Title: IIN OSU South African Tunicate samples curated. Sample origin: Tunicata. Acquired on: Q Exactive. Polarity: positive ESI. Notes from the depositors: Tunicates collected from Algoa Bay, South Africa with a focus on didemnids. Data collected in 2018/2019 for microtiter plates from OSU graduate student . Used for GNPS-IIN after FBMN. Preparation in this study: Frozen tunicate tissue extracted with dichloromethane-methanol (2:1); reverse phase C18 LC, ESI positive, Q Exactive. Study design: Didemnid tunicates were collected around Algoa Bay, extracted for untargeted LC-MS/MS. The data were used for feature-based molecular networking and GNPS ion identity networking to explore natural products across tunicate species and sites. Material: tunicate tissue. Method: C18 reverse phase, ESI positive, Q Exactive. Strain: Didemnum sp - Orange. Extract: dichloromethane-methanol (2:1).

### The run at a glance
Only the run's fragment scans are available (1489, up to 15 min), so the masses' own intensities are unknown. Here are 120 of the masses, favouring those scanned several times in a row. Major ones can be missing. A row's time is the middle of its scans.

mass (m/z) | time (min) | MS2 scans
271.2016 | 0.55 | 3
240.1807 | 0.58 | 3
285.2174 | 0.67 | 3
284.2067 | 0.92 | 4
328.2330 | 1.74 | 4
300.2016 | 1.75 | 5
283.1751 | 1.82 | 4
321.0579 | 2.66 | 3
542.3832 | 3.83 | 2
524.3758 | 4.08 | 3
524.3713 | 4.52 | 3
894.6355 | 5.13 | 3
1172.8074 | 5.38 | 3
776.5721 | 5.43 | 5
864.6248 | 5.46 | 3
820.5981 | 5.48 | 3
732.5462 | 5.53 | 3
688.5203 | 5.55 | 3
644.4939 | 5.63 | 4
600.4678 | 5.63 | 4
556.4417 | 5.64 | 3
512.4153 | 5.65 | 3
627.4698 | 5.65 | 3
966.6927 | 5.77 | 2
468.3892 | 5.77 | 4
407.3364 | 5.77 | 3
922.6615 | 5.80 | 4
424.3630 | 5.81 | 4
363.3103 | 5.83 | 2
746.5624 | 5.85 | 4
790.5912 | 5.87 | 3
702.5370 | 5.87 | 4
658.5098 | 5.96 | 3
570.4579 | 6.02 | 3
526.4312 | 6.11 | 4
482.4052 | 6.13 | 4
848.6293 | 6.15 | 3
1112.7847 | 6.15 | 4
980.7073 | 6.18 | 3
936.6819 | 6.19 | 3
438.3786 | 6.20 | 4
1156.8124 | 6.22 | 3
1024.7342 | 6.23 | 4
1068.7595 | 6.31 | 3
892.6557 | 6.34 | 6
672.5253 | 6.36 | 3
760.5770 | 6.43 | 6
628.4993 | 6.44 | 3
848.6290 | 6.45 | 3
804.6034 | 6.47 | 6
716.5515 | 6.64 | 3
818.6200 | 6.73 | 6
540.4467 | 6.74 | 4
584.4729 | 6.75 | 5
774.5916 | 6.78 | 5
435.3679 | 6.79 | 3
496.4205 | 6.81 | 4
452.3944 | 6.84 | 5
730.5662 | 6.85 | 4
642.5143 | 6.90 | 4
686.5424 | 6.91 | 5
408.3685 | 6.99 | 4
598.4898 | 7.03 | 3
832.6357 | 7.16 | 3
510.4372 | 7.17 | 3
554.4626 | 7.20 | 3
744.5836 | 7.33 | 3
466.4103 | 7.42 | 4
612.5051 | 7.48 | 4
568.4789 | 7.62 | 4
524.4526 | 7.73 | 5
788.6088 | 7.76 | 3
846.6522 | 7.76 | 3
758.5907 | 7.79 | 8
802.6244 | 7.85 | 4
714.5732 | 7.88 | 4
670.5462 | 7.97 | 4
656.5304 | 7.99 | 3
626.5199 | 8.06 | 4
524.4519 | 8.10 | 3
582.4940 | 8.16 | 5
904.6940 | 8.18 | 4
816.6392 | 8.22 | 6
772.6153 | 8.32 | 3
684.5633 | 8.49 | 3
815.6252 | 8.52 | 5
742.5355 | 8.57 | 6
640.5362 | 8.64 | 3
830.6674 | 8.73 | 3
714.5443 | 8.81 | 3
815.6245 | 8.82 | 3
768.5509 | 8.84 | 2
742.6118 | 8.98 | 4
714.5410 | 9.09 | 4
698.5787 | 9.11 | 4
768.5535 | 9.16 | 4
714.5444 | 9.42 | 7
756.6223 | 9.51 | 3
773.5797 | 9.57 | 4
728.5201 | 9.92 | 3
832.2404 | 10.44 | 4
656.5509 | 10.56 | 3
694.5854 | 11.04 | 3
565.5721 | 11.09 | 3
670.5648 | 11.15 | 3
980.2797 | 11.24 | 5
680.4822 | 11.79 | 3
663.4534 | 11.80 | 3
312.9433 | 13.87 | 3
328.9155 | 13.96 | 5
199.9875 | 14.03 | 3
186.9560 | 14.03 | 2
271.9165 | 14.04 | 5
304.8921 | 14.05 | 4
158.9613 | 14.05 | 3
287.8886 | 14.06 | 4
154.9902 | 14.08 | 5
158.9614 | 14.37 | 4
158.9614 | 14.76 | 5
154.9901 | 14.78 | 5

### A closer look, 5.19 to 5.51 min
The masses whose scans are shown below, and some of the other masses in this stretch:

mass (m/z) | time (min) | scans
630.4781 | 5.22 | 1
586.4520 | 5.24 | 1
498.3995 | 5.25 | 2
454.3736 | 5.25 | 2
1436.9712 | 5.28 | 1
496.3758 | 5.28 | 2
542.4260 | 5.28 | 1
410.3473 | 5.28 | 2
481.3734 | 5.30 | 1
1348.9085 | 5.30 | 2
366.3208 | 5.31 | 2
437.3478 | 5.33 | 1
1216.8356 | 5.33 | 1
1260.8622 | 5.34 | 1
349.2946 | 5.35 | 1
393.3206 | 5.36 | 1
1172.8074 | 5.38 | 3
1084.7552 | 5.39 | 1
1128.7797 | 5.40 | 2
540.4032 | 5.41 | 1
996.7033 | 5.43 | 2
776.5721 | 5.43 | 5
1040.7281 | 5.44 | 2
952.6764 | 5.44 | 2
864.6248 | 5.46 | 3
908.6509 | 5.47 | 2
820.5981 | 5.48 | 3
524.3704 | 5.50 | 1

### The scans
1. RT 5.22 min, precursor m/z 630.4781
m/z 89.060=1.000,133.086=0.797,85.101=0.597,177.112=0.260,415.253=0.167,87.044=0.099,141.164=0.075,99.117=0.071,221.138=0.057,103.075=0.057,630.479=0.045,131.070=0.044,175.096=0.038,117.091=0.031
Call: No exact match. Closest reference: Polidocanol, CCCCCCCCCCCCOCCOCCOCCOCCOCCOCCOCCOCCOCCO ([M+NH4]+ 600.4681), shifted by +30.0106 (+CH2O). 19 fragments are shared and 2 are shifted. Ion C31H68NO11+, neutral C31H64O11. The link is tentative.
Annotated peaks: 85.101 C6H13+ | 87.044 C4H7O2+ | 89.060 C4H9O2+ | 99.117 C7H15+ | 103.075 C5H11O2+ | 117.091 C6H13O2+ | 131.070 C6H11O3+ | 175.096 C8H15O4+ | 221.138 C10H21O5+ | 415.253 C18H39O10+ | 630.479 precursor

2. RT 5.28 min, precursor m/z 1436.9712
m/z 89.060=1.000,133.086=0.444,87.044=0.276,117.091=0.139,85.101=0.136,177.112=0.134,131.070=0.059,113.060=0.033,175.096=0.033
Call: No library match. Formula: undetermined. Small ions: 117.091 C6H13O2+, 89.060 C4H9O2+, 87.044 C4H7O2+, 85.101 C6H13+.

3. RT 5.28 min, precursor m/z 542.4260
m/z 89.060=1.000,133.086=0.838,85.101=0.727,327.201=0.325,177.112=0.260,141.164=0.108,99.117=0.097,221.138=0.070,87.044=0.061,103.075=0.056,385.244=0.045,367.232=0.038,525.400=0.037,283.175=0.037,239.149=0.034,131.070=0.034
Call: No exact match. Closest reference: Polidocanol, CCCCCCCCCCCCOCCOCCOCCOCCOCCOCCOCCOCCOCCO ([M+NH4]+ 600.4681), shifted by -58.0419 (-C3H6O). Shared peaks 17, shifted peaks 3. So [M+NH4]+ of C27H56O9. The formula is firmer than the structure.
Annotated peaks: 85.101 C6H13+ | 87.044 C4H7O2+ | 89.060 C4H9O2+ | 99.117 C7H15+ | 103.075 C5H11O2+ | 131.070 C6H11O3+ | 221.138 C10H21O5+ | 239.149 C10H23O6+ | 283.175 C12H27O7+ | 327.201 C14H31O8+ | 525.400 C27H57O9+ (loss of NH3)

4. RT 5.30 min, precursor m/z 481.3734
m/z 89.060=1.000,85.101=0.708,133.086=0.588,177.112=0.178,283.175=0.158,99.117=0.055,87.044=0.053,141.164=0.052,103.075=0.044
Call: Ion C25H53O8+, likely [M+H]+ of C25H52O8; structure open. (p = 0.88). Class: Organooxygen compounds.
Chance of each structure for C25H52O8 [M+H]+: CCCCCCCCCCOCCOCCOCCOCCOCCOCCOCCOC 0.06 | CCCCCCCCCCOCCOCCOCC(C)OCCOCCOCCOCCO (in silico) 0.06 | not listed 0.88
Annotated peaks: 85.101 C6H13+ | 87.044 C4H7O2+ | 89.060 C4H9O2+ | 99.117 C7H15+ | 103.075 C5H11O2+ | 141.164 C10H21+ | 283.175 C12H27O7+ (loss of C13H26O)

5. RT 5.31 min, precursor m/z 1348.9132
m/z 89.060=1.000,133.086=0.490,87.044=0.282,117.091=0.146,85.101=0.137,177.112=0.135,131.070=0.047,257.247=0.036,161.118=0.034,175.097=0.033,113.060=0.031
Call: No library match. Formula: undetermined. Small ions: 117.091 C6H13O2+, 89.060 C4H9O2+, 87.044 C4H7O2+, 85.101 C6H13+.

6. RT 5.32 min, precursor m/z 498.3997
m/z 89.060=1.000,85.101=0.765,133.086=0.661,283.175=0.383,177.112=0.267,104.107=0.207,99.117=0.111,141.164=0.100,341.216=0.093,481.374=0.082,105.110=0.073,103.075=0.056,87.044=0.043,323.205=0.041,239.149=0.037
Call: Comes out with scan 4, and together they fit one molecule, C25H52O8, as [M+H]+ there and [M+NH4]+ here. So this ion is probably C25H56NO8+.
Annotated peaks: 85.101 C6H13+ | 87.044 C4H7O2+ | 89.060 C4H9O2+ | 99.117 C7H15+ | 103.075 C5H11O2+ | 141.164 C10H21+ | 283.175 C12H27O7+ | 341.216 C15H33O8+ (loss of C10H23N) | 481.374 C25H53O8+ (loss of NH3)

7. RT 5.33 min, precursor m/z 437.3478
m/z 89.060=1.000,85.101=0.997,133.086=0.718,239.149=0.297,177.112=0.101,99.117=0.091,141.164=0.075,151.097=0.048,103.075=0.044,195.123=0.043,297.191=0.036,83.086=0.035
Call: Tentatively CCCCCCCCCCCOCCOCCOCCOCCOCCOCCO or a related isomer (C23H48O7, [M+H]+). (p = 0.56). Class: Organooxygen compounds.
Annotated peaks: 85.101 C6H13+ | 89.060 C4H9O2+ | 99.117 C7H15+ | 103.075 C5H11O2+ | 141.164 C10H21+ | 151.097 C6H15O4+ | 195.123 C8H19O5+ | 239.149 C10H23O6+ (loss of C13H26O)

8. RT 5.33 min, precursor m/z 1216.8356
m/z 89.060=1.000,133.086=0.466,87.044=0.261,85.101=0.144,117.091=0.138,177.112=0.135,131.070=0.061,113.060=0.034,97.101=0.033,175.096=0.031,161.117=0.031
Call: Tentatively CCCCCCCCCCCCOCCOCCOCCOCCOCCOCCOCCOCCOCCOCCOCCOCCOCCOCCOCCOCCOCCOCCOCCOCCOCCOCCOCCO or a related isomer (C58H118O24, [M+NH4]+). (p = 0.68).
Annotated peaks: 85.101 C6H13+ | 87.044 C4H7O2+ | 89.060 C4H9O2+ | 117.091 C6H13O2+ | 131.070 C6H11O3+

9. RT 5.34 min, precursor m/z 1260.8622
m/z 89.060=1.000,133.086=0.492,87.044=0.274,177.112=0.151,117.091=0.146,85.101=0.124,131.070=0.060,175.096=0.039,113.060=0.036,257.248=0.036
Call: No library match. Formula: undetermined. Small ions: 131.070 C6H11O3+, 117.091 C6H13O2+, 89.060 C4H9O2+, 87.044 C4H7O2+, 85.101 C6H13+.

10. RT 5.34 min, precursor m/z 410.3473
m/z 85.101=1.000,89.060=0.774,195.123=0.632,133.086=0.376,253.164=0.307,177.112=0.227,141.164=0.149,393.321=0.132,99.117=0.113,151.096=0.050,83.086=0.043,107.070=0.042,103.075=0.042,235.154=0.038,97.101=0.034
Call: Ion C21H48NO6+, likely [M+NH4]+ of C21H44O6; structure open. (p = 0.99). Class: Organooxygen compounds.
Chance of each structure for C21H44O6 [M+NH4]+: 2-[2-[2-[2-(2-undecoxyethoxy)ethoxy]ethoxy]ethoxy]ethanol, CCCCCCCCCCCOCCOCCOCCOCCOCCO 0.11 | CCCCCCCCCCOCC(C)OCCOCCOCCOCCO (in silico) 0.06 | CCCCCCCCCCOCCCOCCOCCOCCOCCO (in silico) 0.05 | not listed 0.78
Annotated peaks: 83.086 C6H11+ | 85.101 C6H13+ | 99.117 C7H15+ | 103.075 C5H11O2+ | 107.070 C4H11O3+ | 141.164 C10H21+ | 151.096 C6H15O4+ | 195.123 C8H19O5+ | 253.164 C11H25O6+ (loss of C10H23N) | 393.321 C21H45O6+ (loss of NH3)

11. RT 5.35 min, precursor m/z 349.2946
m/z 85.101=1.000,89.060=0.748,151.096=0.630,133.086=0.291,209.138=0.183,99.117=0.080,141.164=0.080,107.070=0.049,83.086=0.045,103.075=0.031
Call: Ion formula C19H41O5+; adduct and structure open. (p = 1.00). Class: Organooxygen compounds.
Annotated peaks: 83.086 C6H11+ | 85.101 C6H13+ | 99.117 C7H15+ | 107.070 C4H11O3+ | 141.164 C10H21+ | 151.096 C6H15O4+ (loss of C13H26O) | 209.138 C9H21O5+ (loss of C10H20)

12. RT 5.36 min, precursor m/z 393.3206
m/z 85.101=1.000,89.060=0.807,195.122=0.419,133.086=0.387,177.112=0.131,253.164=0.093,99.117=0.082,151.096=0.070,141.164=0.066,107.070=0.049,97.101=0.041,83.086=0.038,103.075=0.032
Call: Elutes with scan 10, and together they fit one molecule, C21H44O6, as [M+NH4]+ there and [M+H]+ here. So this ion is probably C21H45O6+.
Annotated peaks: 85.101 C6H13+ | 97.101 C7H13+ | 99.117 C7H15+ | 107.070 C4H11O3+ | 141.164 C10H21+ | 151.096 C6H15O4+ | 195.122 C8H19O5+ (loss of C13H26O) | 253.164 C11H25O6+ (loss of C10H20)

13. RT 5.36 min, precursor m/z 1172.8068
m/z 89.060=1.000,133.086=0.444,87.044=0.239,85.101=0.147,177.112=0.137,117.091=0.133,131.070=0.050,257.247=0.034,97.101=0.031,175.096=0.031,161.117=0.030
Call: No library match. Formula: undetermined. Small ions: 117.091 C6H13O2+, 89.060 C4H9O2+, 87.044 C4H7O2+, 85.101 C6H13+.

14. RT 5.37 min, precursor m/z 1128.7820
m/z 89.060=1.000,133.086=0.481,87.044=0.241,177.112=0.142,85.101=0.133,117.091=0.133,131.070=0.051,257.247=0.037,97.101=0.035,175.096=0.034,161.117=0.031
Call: Tentatively CCCCCCCCCCCCOCCOCCOCCOCCOCCOCCOCCOCCOCCOCCOCCOCCOCCOCCOCCOCCOCCOCCOCCOCCOCCO or a related isomer (C54H110O22, [M+NH4]+). (p = 0.51). Class: Organooxygen compounds.
Chance of each structure for C54H110O22 [M+NH4]+: CCCCCCCCCCCCOCCOCCOCCOCCOCCOCCOCCOCCOCCOCCOCCOCCOCCOCCOCCOCCOCCOCCOCCOCCOCCO 0.31 | CCCCCCCCCCOCCOCCOCCOCCOCCOCCOCCOCCOCCOCCOCCOCCOCCOCCOCCOCCOCCOCCOCCOCCOCCOCC (in silico) 0.04 | CCCCCCCCCCCCOC(C)OCCOCCOCCOCCOCCOCCOCCOCCOCCOCCOCCOCCOCCOCCOCCOCCOCCOCCOCCOCCO (in silico) 0.03 | not listed 0.62
Annotated peaks: 85.101 C6H13+ | 87.044 C4H7O2+ | 89.060 C4H9O2+ | 117.091 C6H13O2+ | 131.070 C6H11O3+

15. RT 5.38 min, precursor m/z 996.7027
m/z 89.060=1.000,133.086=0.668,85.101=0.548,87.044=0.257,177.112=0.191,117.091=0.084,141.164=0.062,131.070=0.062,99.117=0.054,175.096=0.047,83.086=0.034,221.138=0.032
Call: Ion C48H102NO19+, likely [M+NH4]+ of C48H98O19; structure open. (p = 0.81).
Annotated peaks: 85.101 C6H13+ | 87.044 C4H7O2+ | 89.060 C4H9O2+ | 99.117 C7H15+ | 117.091 C6H13O2+ | 131.070 C6H11O3+ | 141.164 C10H21+ | 175.096 C8H15O4+

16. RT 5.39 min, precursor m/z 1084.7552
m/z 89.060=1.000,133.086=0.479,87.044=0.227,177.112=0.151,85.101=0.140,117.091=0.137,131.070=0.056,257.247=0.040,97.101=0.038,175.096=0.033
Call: Ion C52H110NO21+, likely [M+NH4]+ of C52H106O21; structure open. (p = 0.80).
Chance of each structure for C52H106O21 [M+NH4]+: CCCCCCCCCCCCOCCOCCOCCOCCOCCOCCOCCOCCOCCOCCOCCOCCOCCOCCOCCOCCOCCOCCOCCOCCO 0.43 | not listed 0.57
Annotated peaks: 85.101 C6H13+ | 87.044 C4H7O2+ | 89.060 C4H9O2+ | 117.091 C6H13O2+ | 131.070 C6H11O3+

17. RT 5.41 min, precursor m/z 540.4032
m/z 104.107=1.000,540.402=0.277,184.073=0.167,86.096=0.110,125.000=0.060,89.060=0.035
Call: Ion formula C27H59NO7P+; adduct and structure open. (p = 1.00). Class: Glycerophospholipids.
Annotated peaks: 86.096 C5H12N+ | 104.107 C5H14NO+ | 125.000 C2H6O4P+ | 184.073 C5H15NO4P+ | 540.402 precursor

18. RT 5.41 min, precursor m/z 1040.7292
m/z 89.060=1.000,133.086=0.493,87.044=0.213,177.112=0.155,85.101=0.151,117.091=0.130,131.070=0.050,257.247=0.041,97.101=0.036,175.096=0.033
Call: Tentatively CCCCCCCCCCCCOCCOCCOCCOCCOCCOCCOCCOCCOCCOCCOCCOCCOCCOCCOCCOCCOCCOCCOCCO or a related isomer (C50H102O20, [M+NH4]+). (p = 0.52).
Annotated peaks: 85.101 C6H13+ | 87.044 C4H7O2+ | 89.060 C4H9O2+ | 117.091 C6H13O2+ | 131.070 C6H11O3+ | 257.247 C16H33O2+

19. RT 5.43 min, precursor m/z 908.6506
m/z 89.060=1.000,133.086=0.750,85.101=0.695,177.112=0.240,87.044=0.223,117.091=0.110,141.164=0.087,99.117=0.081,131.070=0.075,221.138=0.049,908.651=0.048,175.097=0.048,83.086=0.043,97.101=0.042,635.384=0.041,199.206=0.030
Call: Ion C44H94NO17+, likely [M+NH4]+ of C44H90O17; structure open. (p = 0.95). Class: Organooxygen compounds.
Annotated peaks: 83.086 C6H11+ | 85.101 C6H13+ | 87.044 C4H7O2+ | 89.060 C4H9O2+ | 97.101 C7H13+ | 99.117 C7H15+ | 117.091 C6H13O2+ | 131.070 C6H11O3+ | 141.164 C10H21+ | 175.097 C8H15O4+ | 221.138 C10H21O5+ | 635.384 C28H59O15+ | 908.651 precursor

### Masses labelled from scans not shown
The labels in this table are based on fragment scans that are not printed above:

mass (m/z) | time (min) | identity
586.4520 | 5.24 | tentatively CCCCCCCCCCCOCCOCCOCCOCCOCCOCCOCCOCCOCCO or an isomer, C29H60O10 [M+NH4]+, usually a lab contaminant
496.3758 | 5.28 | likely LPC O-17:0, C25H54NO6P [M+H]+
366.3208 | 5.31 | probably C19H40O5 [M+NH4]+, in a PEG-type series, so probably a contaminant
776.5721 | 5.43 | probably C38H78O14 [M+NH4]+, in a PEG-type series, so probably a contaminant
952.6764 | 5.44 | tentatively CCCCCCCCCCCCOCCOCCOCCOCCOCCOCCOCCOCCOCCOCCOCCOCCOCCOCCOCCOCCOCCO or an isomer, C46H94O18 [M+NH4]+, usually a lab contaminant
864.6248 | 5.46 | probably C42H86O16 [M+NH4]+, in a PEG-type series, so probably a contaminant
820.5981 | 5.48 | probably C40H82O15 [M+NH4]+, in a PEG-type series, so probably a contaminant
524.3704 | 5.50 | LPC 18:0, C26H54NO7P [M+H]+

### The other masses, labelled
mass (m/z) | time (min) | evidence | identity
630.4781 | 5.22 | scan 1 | probably C31H64O11 [M+NH4]+, in a PEG-type series, so probably a contaminant
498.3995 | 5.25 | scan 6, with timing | probably [M+NH4]+ of the molecule that gives 481.3734 (C25H52O8)
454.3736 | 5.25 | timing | probably [M+NH4]+ of the molecule that gives 437.3478 (tentatively CCCCCCCCCCCOCCOCCOCCOCCOCCOCCO or an isomer), usually a lab contaminant
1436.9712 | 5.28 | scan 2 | unknown
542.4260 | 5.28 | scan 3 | probably C27H56O9 [M+NH4]+, in a PEG-type series, so probably a contaminant
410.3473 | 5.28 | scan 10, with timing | probably [M+NH4]+ of the molecule that gives 393.3206 (C21H44O6)
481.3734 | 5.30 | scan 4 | probably C25H52O8 [M+H]+
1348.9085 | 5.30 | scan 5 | unknown
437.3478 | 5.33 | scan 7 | tentatively CCCCCCCCCCCOCCOCCOCCOCCOCCOCCO or an isomer, C23H48O7 [M+H]+, usually a lab contaminant
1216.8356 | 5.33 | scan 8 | tentatively CCCCCCCCCCCCOCCOCCOCCOCCOCCOCCOCCOCCOCCOCCOCCOCCOCCOCCOCCOCCOCCOCCOCCOCCOCCOCCOCCO or an isomer, C58H118O24 [M+NH4]+, usually a lab contaminant
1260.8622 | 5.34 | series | likely a PEG-type polymer or detergent, one of a series with steps of C2H4O
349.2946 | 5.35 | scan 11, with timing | probably [M+H]+ of the molecule that gives 366.3208 (C19H40O5), in a PEG-type series, so probably a contaminant
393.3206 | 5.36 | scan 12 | probably C21H44O6 [M+H]+
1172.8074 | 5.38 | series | likely a PEG-type polymer or detergent, one of a series with steps of C2H4O
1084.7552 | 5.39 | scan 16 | probably C52H106O21 [M+NH4]+, in a PEG-type series, so probably a contaminant
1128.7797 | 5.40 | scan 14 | tentatively CCCCCCCCCCCCOCCOCCOCCOCCOCCOCCOCCOCCOCCOCCOCCOCCOCCOCCOCCOCCOCCOCCOCCOCCOCCO or an isomer, C54H110O22 [M+NH4]+, usually a lab contaminant
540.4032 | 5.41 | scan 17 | C27H59NO7P+
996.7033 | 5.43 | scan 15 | probably C48H98O19 [M+NH4]+, in a PEG-type series, so probably a contaminant
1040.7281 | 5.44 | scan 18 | tentatively CCCCCCCCCCCCOCCOCCOCCOCCOCCOCCOCCOCCOCCOCCOCCOCCOCCOCCOCCOCCOCCOCCOCCO or an isomer, C50H102O20 [M+NH4]+, usually a lab contaminant
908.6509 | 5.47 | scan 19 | probably C44H90O17 [M+NH4]+, in a PEG-type series, so probably a contaminant

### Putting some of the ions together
- At 5.30 min, 2 masses probably come from one molecule, C25H52O8: 481.3734 [M+H]+ and 498.3995 [M+NH4]+.
- At 5.31 min, 2 masses probably come from one molecule, C19H40O5, in a PEG-type series, so probably a contaminant: 366.3208 [M+NH4]+ and 349.2946 [M+H]+.
- At 5.33 min, 2 masses probably come from one molecule, tentatively CCCCCCCCCCCOCCOCCOCCOCCOCCOCCO or an isomer (C23H48O7), usually a lab contaminant: 437.3478 [M+H]+ and 454.3736 [M+NH4]+.
- At 5.36 min, 2 masses probably come from one molecule, C21H44O6: 393.3206 [M+H]+ and 410.3473 [M+NH4]+.